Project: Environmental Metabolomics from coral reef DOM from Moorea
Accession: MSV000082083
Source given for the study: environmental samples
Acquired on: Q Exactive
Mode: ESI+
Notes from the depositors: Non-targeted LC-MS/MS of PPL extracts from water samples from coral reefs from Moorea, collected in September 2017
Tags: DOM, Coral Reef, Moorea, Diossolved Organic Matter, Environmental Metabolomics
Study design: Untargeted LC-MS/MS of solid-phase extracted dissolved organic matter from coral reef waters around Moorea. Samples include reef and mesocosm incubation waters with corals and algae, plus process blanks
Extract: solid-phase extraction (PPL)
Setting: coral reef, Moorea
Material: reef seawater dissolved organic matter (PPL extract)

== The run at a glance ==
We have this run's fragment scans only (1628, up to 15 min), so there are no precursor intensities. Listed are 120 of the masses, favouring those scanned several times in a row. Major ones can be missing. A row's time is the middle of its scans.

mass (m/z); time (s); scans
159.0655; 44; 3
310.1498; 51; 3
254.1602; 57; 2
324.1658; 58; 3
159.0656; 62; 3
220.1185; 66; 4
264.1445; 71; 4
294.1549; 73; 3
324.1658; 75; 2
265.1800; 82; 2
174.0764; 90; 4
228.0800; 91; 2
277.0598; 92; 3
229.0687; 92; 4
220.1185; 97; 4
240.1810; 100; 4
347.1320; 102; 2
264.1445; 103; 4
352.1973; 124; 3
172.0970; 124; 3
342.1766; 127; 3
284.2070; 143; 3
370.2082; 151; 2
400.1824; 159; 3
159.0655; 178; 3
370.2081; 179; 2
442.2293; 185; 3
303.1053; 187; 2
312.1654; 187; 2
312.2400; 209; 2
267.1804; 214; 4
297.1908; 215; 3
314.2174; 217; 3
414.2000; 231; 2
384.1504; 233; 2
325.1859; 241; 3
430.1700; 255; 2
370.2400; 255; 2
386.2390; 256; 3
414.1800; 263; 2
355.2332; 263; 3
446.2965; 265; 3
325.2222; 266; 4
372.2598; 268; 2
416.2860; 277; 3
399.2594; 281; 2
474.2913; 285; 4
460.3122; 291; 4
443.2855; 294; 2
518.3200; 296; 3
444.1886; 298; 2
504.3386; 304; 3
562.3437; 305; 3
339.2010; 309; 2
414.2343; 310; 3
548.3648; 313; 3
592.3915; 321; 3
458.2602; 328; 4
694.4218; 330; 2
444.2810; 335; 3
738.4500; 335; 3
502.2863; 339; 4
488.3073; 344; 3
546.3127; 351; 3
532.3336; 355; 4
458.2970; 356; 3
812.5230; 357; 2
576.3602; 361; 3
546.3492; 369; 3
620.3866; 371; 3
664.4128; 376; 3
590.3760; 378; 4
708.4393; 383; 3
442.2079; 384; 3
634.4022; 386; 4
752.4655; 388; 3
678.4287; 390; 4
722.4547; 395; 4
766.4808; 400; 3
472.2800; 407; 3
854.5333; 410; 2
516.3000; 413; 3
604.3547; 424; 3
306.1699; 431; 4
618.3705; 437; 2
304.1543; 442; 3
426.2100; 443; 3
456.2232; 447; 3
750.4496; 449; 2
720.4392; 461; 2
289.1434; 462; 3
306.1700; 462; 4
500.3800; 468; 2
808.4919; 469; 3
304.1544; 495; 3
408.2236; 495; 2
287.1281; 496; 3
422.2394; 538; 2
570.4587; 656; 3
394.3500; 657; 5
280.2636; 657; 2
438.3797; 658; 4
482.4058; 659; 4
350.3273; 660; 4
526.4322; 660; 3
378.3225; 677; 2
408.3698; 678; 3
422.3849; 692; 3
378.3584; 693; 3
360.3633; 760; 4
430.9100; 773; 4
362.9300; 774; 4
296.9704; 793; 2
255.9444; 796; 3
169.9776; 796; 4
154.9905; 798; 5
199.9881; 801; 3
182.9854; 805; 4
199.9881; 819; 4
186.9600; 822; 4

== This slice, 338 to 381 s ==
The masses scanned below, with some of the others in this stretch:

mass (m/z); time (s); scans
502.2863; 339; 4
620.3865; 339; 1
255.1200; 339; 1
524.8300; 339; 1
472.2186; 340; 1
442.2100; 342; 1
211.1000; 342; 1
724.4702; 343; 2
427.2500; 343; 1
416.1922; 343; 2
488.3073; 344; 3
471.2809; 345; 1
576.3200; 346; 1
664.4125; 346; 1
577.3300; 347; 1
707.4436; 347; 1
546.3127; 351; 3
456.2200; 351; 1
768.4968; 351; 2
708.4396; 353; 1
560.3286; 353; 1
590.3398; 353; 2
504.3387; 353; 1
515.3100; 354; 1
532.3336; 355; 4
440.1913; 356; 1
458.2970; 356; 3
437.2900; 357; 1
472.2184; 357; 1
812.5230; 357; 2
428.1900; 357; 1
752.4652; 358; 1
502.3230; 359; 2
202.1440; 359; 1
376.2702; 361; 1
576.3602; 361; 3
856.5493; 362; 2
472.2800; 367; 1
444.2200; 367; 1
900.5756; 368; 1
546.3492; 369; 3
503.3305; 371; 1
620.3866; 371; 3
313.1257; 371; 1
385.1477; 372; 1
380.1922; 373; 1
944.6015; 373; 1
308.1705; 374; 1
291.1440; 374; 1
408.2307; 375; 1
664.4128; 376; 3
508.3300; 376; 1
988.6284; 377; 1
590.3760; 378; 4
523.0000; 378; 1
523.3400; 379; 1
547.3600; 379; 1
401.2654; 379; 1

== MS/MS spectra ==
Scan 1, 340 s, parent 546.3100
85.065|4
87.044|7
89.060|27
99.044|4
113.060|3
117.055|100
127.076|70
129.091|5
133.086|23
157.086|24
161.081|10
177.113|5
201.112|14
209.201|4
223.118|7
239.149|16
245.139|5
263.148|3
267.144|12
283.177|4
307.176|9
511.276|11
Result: Formula candidates: C27H48NO8S+, score 0.89. If C27H48NO8S+: assigned product ions: 307.176 C14H27O7+, 267.144 C11H23O7+, 245.139 C12H21O5+, 239.149 C10H23O6+, 223.118 C9H19O6+, 201.112 C10H17O4+, 161.081 C7H13O4+, 157.086 C8H13O3+, 129.091 C7H13O2+, 127.076 C7H11O2+, 117.055 C5H9O3+, 87.044 C4H7O2+.

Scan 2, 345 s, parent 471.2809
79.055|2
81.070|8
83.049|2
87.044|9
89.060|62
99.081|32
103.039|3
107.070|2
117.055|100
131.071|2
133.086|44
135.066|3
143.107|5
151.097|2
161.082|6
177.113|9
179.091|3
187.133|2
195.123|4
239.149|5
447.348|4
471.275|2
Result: Likely formula C21H42O11 ([M+H]+, ion C21H43O11+). Confidence 0.94.
Annotated peaks:
  81.070 C6H9+
  87.044 C4H7O2+
  89.060 C4H9O2+
  99.081 C6H11O+
  117.055 C5H9O3+
  143.107 C8H15O2+
  161.082 C7H13O4+
  177.113 C8H17O4+
  239.149 C10H23O6+
  471.275 C21H43O11+ (precursor)

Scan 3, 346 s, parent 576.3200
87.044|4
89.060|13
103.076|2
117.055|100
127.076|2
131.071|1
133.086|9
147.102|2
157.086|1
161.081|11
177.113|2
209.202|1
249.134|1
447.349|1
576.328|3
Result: Low-mass fragments fit 161.081 C7H13O4+, 117.055 C5H9O3+, 89.060 C4H9O2+.

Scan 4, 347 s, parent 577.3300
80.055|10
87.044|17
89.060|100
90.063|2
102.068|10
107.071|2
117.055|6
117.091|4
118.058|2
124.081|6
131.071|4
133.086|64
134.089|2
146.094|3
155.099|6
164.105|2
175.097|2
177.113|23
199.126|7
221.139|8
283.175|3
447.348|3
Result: Low-mass fragments fit 117.055 C5H9O3+, 89.060 C4H9O2+, 87.044 C4H7O2+.

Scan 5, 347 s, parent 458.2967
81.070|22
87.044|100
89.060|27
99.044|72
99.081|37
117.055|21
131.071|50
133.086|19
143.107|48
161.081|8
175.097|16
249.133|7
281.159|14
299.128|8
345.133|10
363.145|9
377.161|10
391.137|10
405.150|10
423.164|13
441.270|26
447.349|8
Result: Best ion formula, uncertain: C20H44NO10+. A better scan would help confirm this. Confidence 0.86.
Annotated peaks:
  81.070 C6H9+
  87.044 C4H7O2+
  89.060 C4H9O2+
  99.044 C5H7O2+
  99.081 C6H11O+
  117.055 C5H9O3+
  131.071 C6H11O3+
  143.107 C8H15O2+
  161.081 C7H13O4+
  175.097 C8H15O4+
  249.133 C11H21O6+
  281.159 C12H25O7+
  441.270 C20H41O10+ (NH3 lost)

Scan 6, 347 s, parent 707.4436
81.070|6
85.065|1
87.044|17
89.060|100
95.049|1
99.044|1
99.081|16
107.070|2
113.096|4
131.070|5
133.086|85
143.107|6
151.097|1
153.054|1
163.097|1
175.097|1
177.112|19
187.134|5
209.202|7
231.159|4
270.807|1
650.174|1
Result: Best ion formula, uncertain: C32H67O16+. Confidence 0.57.
Annotated peaks:
  81.070 C6H9+
  87.044 C4H7O2+
  89.060 C4H9O2+
  99.081 C6H11O+
  113.096 C7H13O+
  131.070 C6H11O3+
  143.107 C8H15O2+
  177.112 C8H17O4+
  187.134 C10H19O3+
  231.159 C12H23O4+
Possible structures for C32H66O16 [M+H]+ (probability):
  CCC(CO)(COCCOCCOCCOCCOCCOCCO)COCCOCCOCCOCCOCCOCCOCCO (in silico): 15%
  not listed: 85%

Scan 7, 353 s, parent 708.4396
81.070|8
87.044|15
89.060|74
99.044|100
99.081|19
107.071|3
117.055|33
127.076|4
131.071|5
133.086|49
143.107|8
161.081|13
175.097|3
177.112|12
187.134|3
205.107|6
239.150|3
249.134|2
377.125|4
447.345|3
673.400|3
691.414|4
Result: Likely formula C31H62O16 ([M+NH4]+, ion C31H66NO16+). Confidence 0.88.
Annotated peaks:
  81.070 C6H9+
  87.044 C4H7O2+
  89.060 C4H9O2+
  99.044 C5H7O2+
  99.081 C6H11O+
  117.055 C5H9O3+
  127.076 C7H11O2+
  131.071 C6H11O3+
  143.107 C8H15O2+
  161.081 C7H13O4+
  177.112 C8H17O4+
  205.107 C9H17O5+

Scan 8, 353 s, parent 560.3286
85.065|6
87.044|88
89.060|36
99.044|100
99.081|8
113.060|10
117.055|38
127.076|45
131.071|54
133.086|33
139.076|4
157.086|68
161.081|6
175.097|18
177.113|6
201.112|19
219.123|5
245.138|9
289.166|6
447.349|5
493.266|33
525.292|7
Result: Formula candidates: C24H50NO13+, score 0.56. Top candidate: [M+NH4]+ of C24H46O13. If C24H50NO13+: peaks explained: 525.292 C24H45O12+, 493.266 C23H41O11+, 289.166 C14H25O6+, 245.138 C12H21O5+, 219.123 C10H19O5+, 201.112 C10H17O4+, 177.113 C8H17O4+, 175.097 C8H15O4+, 161.081 C7H13O4+, 157.086 C8H13O3+, 139.076 C8H11O2+, 131.071 C6H11O3+, 127.076 C7H11O2+, 117.055 C5H9O3+, 113.060 C6H9O2+, 99.081 C6H11O+, 99.044 C5H7O2+, 89.060 C4H9O2+, 87.044 C4H7O2+, 85.065 C5H9O+.

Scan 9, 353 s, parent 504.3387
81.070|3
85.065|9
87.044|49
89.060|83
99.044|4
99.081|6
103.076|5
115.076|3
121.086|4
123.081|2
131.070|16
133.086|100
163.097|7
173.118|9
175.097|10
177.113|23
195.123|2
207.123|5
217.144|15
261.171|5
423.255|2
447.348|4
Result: Likely formula C22H46O11 ([M+NH4]+, ion C22H50NO11+). Confidence 0.93.
Annotated peaks:
  85.065 C5H9O+
  87.044 C4H7O2+
  89.060 C4H9O2+
  99.044 C5H7O2+
  99.081 C6H11O+
  103.076 C5H11O2+
  131.070 C6H11O3+
  163.097 C7H15O4+
  173.118 C9H17O3+
  175.097 C8H15O4+
  177.113 C8H17O4+
  207.123 C9H19O5+
  217.144 C11H21O4+
  261.171 C13H25O5+

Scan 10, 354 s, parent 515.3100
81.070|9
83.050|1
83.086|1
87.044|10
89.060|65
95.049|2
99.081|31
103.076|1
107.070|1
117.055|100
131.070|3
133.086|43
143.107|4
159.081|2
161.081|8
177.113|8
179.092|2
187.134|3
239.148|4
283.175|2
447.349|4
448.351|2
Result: Low-mass fragments fit 161.081 C7H13O4+, 117.055 C5H9O3+, 99.081 C6H11O+, 89.060 C4H9O2+, 87.044 C4H7O2+, 81.070 C6H9+.

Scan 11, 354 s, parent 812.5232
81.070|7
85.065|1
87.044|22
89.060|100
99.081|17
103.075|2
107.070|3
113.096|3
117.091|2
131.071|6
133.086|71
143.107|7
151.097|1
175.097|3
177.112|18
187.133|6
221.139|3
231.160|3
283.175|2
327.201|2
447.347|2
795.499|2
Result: Likely formula C36H74O18 ([M+NH4]+, ion C36H78NO18+). Confidence 0.91. Class: Organooxygen compounds.
Annotated peaks:
  81.070 C6H9+
  87.044 C4H7O2+
  89.060 C4H9O2+
  99.081 C6H11O+
  131.071 C6H11O3+
  143.107 C8H15O2+
  177.112 C8H17O4+
  187.133 C10H19O3+

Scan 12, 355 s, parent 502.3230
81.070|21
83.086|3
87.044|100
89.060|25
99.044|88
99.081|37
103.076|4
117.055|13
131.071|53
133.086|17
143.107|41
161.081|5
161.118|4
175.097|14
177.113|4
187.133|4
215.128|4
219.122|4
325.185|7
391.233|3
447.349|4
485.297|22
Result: Likely formula C22H44O11 ([M+NH4]+, ion C22H48NO11+). Confidence 0.99.
Annotated peaks:
  81.070 C6H9+
  87.044 C4H7O2+
  89.060 C4H9O2+
  99.044 C5H7O2+
  99.081 C6H11O+
  117.055 C5H9O3+
  131.071 C6H11O3+
  143.107 C8H15O2+
  161.081 C7H13O4+
  161.118 C8H17O3+
  175.097 C8H15O4+
  215.128 C11H19O4+
  325.185 C14H29O8+
  485.297 C22H45O11+ (NH3 lost)

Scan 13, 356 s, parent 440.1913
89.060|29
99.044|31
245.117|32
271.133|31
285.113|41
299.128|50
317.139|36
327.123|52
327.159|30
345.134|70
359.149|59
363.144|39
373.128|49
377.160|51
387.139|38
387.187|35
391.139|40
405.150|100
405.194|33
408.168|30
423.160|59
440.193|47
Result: Likely formula C21H26O9 ([M+NH4]+, ion C21H30NO9+). Confidence 0.94.
Annotated peaks:
  89.060 C4H9O2+
  99.044 C5H7O2+
  245.117 C15H17O3+
  271.133 C17H19O3+
  299.128 C18H19O4+
  317.139 C18H21O5+
  327.123 C19H19O5+
  327.159 C20H23O4+
  345.134 C19H21O6+
  359.149 C20H23O6+
  363.144 C19H23O7+ (C2H7NO2 lost)
  373.128 C20H21O7+
  377.160 C20H25O7+ (CH5NO2 lost)
  391.139 C20H23O8+
  440.193 C21H30NO9+ (precursor)

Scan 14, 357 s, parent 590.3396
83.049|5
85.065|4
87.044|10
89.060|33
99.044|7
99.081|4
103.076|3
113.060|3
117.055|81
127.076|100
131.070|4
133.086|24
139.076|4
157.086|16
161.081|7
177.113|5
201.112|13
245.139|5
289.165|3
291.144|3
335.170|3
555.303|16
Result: Likely formula C25H48O14 ([M+NH4]+, ion C25H52NO14+). A better scan would help confirm this. Confidence 0.76.
Annotated peaks:
  83.049 C5H7O+
  87.044 C4H7O2+
  89.060 C4H9O2+
  99.044 C5H7O2+
  99.081 C6H11O+
  117.055 C5H9O3+
  127.076 C7H11O2+
  157.086 C8H13O3+
  161.081 C7H13O4+
  177.113 C8H17O4+
  201.112 C10H17O4+
  245.139 C12H21O5+
  555.303 C25H47O13+ (H2O + NH3 lost)

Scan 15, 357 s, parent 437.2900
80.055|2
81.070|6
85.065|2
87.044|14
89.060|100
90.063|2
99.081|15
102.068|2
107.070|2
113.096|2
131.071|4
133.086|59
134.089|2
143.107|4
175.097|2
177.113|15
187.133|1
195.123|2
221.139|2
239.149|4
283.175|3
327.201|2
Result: Best ion formula, uncertain: C25H41O6+. A better scan would help confirm this. Confidence 0.88.
Annotated peaks:
  81.070 C6H9+
  87.044 C4H7O2+
  99.081 C6H11O+

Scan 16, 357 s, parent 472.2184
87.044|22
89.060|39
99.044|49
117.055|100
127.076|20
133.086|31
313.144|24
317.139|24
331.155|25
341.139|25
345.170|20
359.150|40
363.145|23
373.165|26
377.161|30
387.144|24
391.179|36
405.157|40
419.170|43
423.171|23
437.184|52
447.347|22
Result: Likely formula C22H30O10 ([M+NH4]+, ion C22H34NO10+). Confidence 0.95.
Annotated peaks:
  87.044 C4H7O2+
  89.060 C4H9O2+
  99.044 C5H7O2+
  117.055 C5H9O3+
  127.076 C7H11O2+
  313.144 C19H21O4+
  331.155 C19H23O5+
  341.139 C20H21O5+
  345.170 C20H25O5+
  359.150 C20H23O6+
  363.145 C19H23O7+
  373.165 C21H25O6+
  377.161 C20H25O7+
  387.144 C21H23O7+
  419.170 C22H27O8+ (2 H2O + NH3 lost)

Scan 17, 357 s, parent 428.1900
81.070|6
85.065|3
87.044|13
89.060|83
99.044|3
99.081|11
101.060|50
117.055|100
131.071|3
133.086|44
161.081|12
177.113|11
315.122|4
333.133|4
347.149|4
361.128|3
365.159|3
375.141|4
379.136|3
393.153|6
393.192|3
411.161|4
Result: Likely formula C20H26O9 ([M+NH4]+, ion C20H30NO9+). Confidence 0.96.
Annotated peaks:
  81.070 C6H9+
  87.044 C4H7O2+
  89.060 C4H9O2+
  99.081 C6H11O+
  101.060 C5H9O2+
  117.055 C5H9O3+
  161.081 C7H13O4+
  177.113 C8H17O4+

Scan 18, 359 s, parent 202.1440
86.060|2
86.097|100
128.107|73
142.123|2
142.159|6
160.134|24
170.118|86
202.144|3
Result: Ion formula C10H20NO3+; adduct and structure open. Confidence 1.00.
Annotated peaks:
  86.097 C5H12N+
  128.107 C7H14NO+ (C3H6O2 lost)
  160.134 C8H18NO2+ (C2H2O lost)
  170.118 C9H16NO2+ (CH4O lost)
  202.144 C10H20NO3+ (precursor)

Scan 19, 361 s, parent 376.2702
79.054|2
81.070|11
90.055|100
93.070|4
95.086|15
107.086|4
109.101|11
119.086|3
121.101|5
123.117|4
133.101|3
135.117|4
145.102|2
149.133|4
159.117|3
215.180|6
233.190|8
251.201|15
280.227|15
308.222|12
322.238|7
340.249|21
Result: Likely formula C19H37NO6 ([M+H]+, ion C19H38NO6+). Confidence 0.99.
Annotated peaks:
  81.070 C6H9+
  90.055 C3H8NO2+
  95.086 C7H11+
  107.086 C8H11+
  109.101 C8H13+
  121.101 C9H13+
  123.117 C9H15+
  135.117 C10H15+
  215.180 C16H23+
  233.190 C16H25O+
  251.201 C16H27O2+
  280.227 C17H30NO2+
  308.222 C18H30NO3+
  322.238 C19H32NO3+ (3 H2O lost)
  340.249 C19H34NO4+ (2 H2O lost)

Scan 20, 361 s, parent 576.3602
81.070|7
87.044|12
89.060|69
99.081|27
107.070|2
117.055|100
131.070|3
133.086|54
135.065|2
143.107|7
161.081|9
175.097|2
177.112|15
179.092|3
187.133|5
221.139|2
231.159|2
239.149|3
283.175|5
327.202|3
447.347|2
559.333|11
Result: Likely formula C25H50O13 ([M+NH4]+, ion C25H54NO13+). Confidence 1.00.
Annotated peaks:
  81.070 C6H9+
  87.044 C4H7O2+
  89.060 C4H9O2+
  99.081 C6H11O+
  117.055 C5H9O3+
  143.107 C8H15O2+
  161.081 C7H13O4+
  177.112 C8H17O4+
  187.133 C10H19O3+
  283.175 C12H27O7+
  559.333 C25H51O13+ (NH3 lost)

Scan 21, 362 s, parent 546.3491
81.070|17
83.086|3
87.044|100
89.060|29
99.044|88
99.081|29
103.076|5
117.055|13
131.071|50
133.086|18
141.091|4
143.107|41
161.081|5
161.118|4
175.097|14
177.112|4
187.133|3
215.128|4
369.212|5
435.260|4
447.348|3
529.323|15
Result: Likely formula C24H48O12 ([M+NH4]+, ion C24H52NO12+). Confidence 0.95.
Annotated peaks:
  81.070 C6H9+
  87.044 C4H7O2+
  89.060 C4H9O2+
  99.044 C5H7O2+
  99.081 C6H11O+
  103.076 C5H11O2+
  117.055 C5H9O3+
  131.071 C6H11O3+
  143.107 C8H15O2+
  161.081 C7H13O4+
  175.097 C8H15O4+
  177.112 C8H17O4+
  369.212 C16H33O9+
  529.323 C24H49O12+ (NH3 lost)

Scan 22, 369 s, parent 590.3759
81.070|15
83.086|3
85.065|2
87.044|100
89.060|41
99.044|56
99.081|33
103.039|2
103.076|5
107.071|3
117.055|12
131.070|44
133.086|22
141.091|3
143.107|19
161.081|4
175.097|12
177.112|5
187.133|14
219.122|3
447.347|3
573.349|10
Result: Likely formula C26H52O13 ([M+NH4]+, ion C26H56NO13+). Confidence 0.98.
Annotated peaks:
  81.070 C6H9+
  87.044 C4H7O2+
  89.060 C4H9O2+
  99.044 C5H7O2+
  99.081 C6H11O+
  103.076 C5H11O2+
  117.055 C5H9O3+
  131.070 C6H11O3+
  143.107 C8H15O2+
  175.097 C8H15O4+
  177.112 C8H17O4+
  187.133 C10H19O3+
  573.349 C26H53O13+ (NH3 lost)

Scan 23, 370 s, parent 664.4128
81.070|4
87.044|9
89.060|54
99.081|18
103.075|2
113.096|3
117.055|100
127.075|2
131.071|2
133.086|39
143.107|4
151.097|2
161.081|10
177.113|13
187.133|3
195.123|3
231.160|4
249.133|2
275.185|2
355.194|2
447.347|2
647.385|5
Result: Likely formula C29H58O15 ([M+NH4]+, ion C29H62NO15+). Confidence 0.91.
Annotated peaks:
  81.070 C6H9+
  87.044 C4H7O2+
  89.060 C4H9O2+
  99.081 C6H11O+
  117.055 C5H9O3+
  143.107 C8H15O2+
  161.081 C7H13O4+
  177.113 C8H17O4+
  647.385 C29H59O15+ (NH3 lost)

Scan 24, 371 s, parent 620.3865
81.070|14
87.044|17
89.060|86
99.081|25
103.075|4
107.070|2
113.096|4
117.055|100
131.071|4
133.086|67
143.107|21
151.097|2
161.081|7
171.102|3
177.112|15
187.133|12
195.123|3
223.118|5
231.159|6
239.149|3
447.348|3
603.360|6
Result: Likely formula C27H54O14 ([M+NH4]+, ion C27H58NO14+). Confidence 0.99.
Annotated peaks:
  81.070 C6H9+
  87.044 C4H7O2+
  89.060 C4H9O2+
  99.081 C6H11O+
  103.075 C5H11O2+
  113.096 C7H13O+
  117.055 C5H9O3+
  143.107 C8H15O2+
  161.081 C7H13O4+
  177.112 C8H17O4+
  187.133 C10H19O3+
  223.118 C9H19O6+
  231.159 C12H23O4+
  603.360 C27H55O14+ (NH3 lost)

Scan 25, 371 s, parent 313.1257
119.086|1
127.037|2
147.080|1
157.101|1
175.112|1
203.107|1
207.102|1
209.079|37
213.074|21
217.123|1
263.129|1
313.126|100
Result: [M+Na]+ of C13H22O7; best candidate, uncertain: COC(=O)CC(C)OC(=O)CC(C)OC(=O)CC(C)O. Confidence 0.61.
Annotated peaks:
  127.037 C4H8NaO3+
  209.079 C9H14NaO4+
  213.074 C8H14NaO5+
  313.126 C13H22NaO7+ (precursor)
Possible structures for C13H22O7 [M+Na]+ (probability):
  COC(=O)CC(C)OC(=O)CC(C)OC(=O)CC(C)O: 61%
  not listed: 39%

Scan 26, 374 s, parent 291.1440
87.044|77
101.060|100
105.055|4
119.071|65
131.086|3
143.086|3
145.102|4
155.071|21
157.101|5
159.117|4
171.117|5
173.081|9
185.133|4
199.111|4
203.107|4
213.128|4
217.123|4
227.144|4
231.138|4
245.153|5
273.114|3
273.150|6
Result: Appears at about the same time as scan 25, and together they fit one molecule, C13H22O7, as [M+Na]+ there and [M+H]+ here. That would make the ion C13H23O7+.
Annotated peaks:
  87.044 C4H7O2+
  101.060 C5H9O2+
  105.055 C4H9O3+
  119.071 C5H11O3+
  145.102 C11H13+
  155.071 C8H11O3+
  157.101 C12H13+
  173.081 C8H13O4+

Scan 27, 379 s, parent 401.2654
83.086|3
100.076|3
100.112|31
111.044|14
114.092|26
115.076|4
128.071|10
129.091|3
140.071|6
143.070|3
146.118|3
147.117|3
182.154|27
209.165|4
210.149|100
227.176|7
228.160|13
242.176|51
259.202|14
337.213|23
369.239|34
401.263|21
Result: Likely formula C20H36N2O6 ([M+H]+, ion C20H37N2O6+). Confidence 1.00. Class: Fatty Acyls.
Annotated peaks:
  100.112 C6H14N+
  111.044 C6H7O2+
  114.092 C6H12NO+
  128.071 C6H10NO2+
  140.071 C7H10NO2+
  182.154 C11H20NO+
  210.149 C12H20NO2+
  227.176 C12H23N2O2+
  228.160 C12H22NO3+
  242.176 C13H24NO3+
  259.202 C13H27N2O3+
  337.213 C18H29N2O4+
  369.239 C19H33N2O5+ (CH4O lost)
  401.263 C20H37N2O6+ (precursor)
Possible structures for C20H36N2O6 [M+H]+ (probability):
  COC(=O)CCCCC(=O)NCCCCCCNC(=O)CCCCC(=O)OC: 24%
  O=C(O)CCCCCC(=O)NCCCCCCNC(=O)CCCCCC(=O)O: 3%
  not listed: 73%

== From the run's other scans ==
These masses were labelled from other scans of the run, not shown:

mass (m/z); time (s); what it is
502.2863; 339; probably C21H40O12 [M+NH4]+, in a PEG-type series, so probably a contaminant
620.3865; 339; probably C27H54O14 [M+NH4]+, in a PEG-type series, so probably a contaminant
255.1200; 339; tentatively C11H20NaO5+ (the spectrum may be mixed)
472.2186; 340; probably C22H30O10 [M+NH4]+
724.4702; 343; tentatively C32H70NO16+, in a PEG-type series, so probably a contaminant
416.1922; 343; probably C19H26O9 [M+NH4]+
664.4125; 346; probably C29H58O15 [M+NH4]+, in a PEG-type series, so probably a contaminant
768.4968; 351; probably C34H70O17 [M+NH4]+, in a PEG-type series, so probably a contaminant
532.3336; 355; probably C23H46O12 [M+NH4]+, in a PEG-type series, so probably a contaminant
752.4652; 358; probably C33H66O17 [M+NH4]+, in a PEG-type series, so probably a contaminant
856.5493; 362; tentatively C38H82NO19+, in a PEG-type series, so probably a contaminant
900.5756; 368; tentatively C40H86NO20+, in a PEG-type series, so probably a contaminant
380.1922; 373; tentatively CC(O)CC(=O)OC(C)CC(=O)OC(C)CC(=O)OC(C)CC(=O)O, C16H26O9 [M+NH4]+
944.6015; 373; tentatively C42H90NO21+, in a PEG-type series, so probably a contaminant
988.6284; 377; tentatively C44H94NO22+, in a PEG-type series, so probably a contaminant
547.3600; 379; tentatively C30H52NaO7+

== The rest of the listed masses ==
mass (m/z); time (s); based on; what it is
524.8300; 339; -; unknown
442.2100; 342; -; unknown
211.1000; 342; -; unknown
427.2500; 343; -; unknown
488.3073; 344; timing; probably [M+NH4]+ of the molecule that gives 471.2809 (C21H42O11), in a PEG-type series, so probably a contaminant
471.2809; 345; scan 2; probably C21H42O11 [M+H]+, in a PEG-type series, so probably a contaminant
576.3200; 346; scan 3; unknown
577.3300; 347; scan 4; unknown
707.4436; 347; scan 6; tentatively C32H67O16+, in a PEG-type series, so probably a contaminant
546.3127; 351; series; likely an ethoxylated polymer, in a series 44.026 Da apart in neutral mass
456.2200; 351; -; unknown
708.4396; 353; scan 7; probably C31H62O16 [M+NH4]+, in a PEG-type series, so probably a contaminant
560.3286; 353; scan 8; unknown
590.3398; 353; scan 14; probably C25H48O14 [M+NH4]+, in a PEG-type series, so probably a contaminant
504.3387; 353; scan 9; probably C22H46O11 [M+NH4]+
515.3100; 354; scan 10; unknown
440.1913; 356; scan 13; probably C21H26O9 [M+NH4]+
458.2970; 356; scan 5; tentatively C20H44NO10+, in a PEG-type series, so probably a contaminant
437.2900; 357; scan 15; tentatively C25H41O6+
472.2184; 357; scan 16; probably C22H30O10 [M+NH4]+
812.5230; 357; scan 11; probably C36H74O18 [M+NH4]+, in a PEG-type series, so probably a contaminant
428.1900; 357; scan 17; probably C20H26O9 [M+NH4]+
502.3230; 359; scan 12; probably C22H44O11 [M+NH4]+, in a PEG-type series, so probably a contaminant
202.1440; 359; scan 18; C10H20NO3+
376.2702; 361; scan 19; probably C19H37NO6 [M+H]+
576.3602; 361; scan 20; probably C25H50O13 [M+NH4]+, in a PEG-type series, so probably a contaminant
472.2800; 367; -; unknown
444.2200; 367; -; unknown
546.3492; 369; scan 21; probably C24H48O12 [M+NH4]+, in a PEG-type series, so probably a contaminant
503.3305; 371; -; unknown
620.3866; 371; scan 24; probably C27H54O14 [M+NH4]+, in a PEG-type series, so probably a contaminant
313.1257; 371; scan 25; tentatively COC(=O)CC(C)OC(=O)CC(C)OC(=O)CC(C)O, C13H22O7 [M+Na]+
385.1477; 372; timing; probably [M+Na]+ of the molecule that gives 380.1922 (C16H26O9)
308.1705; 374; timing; probably [M+NH4]+ of the molecule that gives 313.1257 (tentatively COC(=O)CC(C)OC(=O)CC(C)OC(=O)CC(C)O)
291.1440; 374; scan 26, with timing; probably [M+H]+ of the molecule that gives 313.1257 (tentatively COC(=O)CC(C)OC(=O)CC(C)OC(=O)CC(C)O)
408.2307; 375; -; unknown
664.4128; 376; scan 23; probably C29H58O15 [M+NH4]+, in a PEG-type series, so probably a contaminant
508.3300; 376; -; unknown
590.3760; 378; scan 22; probably C26H52O13 [M+NH4]+, in a PEG-type series, so probably a contaminant
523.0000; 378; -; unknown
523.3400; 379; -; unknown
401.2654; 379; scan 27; probably C20H36N2O6 [M+H]+

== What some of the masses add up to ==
- At 345 s, 2 masses probably come from one molecule, C21H42O11, in a PEG-type series, so probably a contaminant: 471.2809 [M+H]+ and 488.3073 [M+NH4]+.
- At 371 s, 3 masses probably come from one molecule, tentatively COC(=O)CC(C)OC(=O)CC(C)OC(=O)CC(C)O (C13H22O7): 313.1257 [M+Na]+, 291.1440 [M+H]+ and 308.1705 [M+NH4]+.
- At 373 s, 2 masses probably come from one molecule, tentatively CC(O)CC(=O)OC(C)CC(=O)OC(C)CC(=O)OC(C)CC(=O)O (C16H26O9): 380.1922 [M+NH4]+ and 385.1477 [M+Na]+.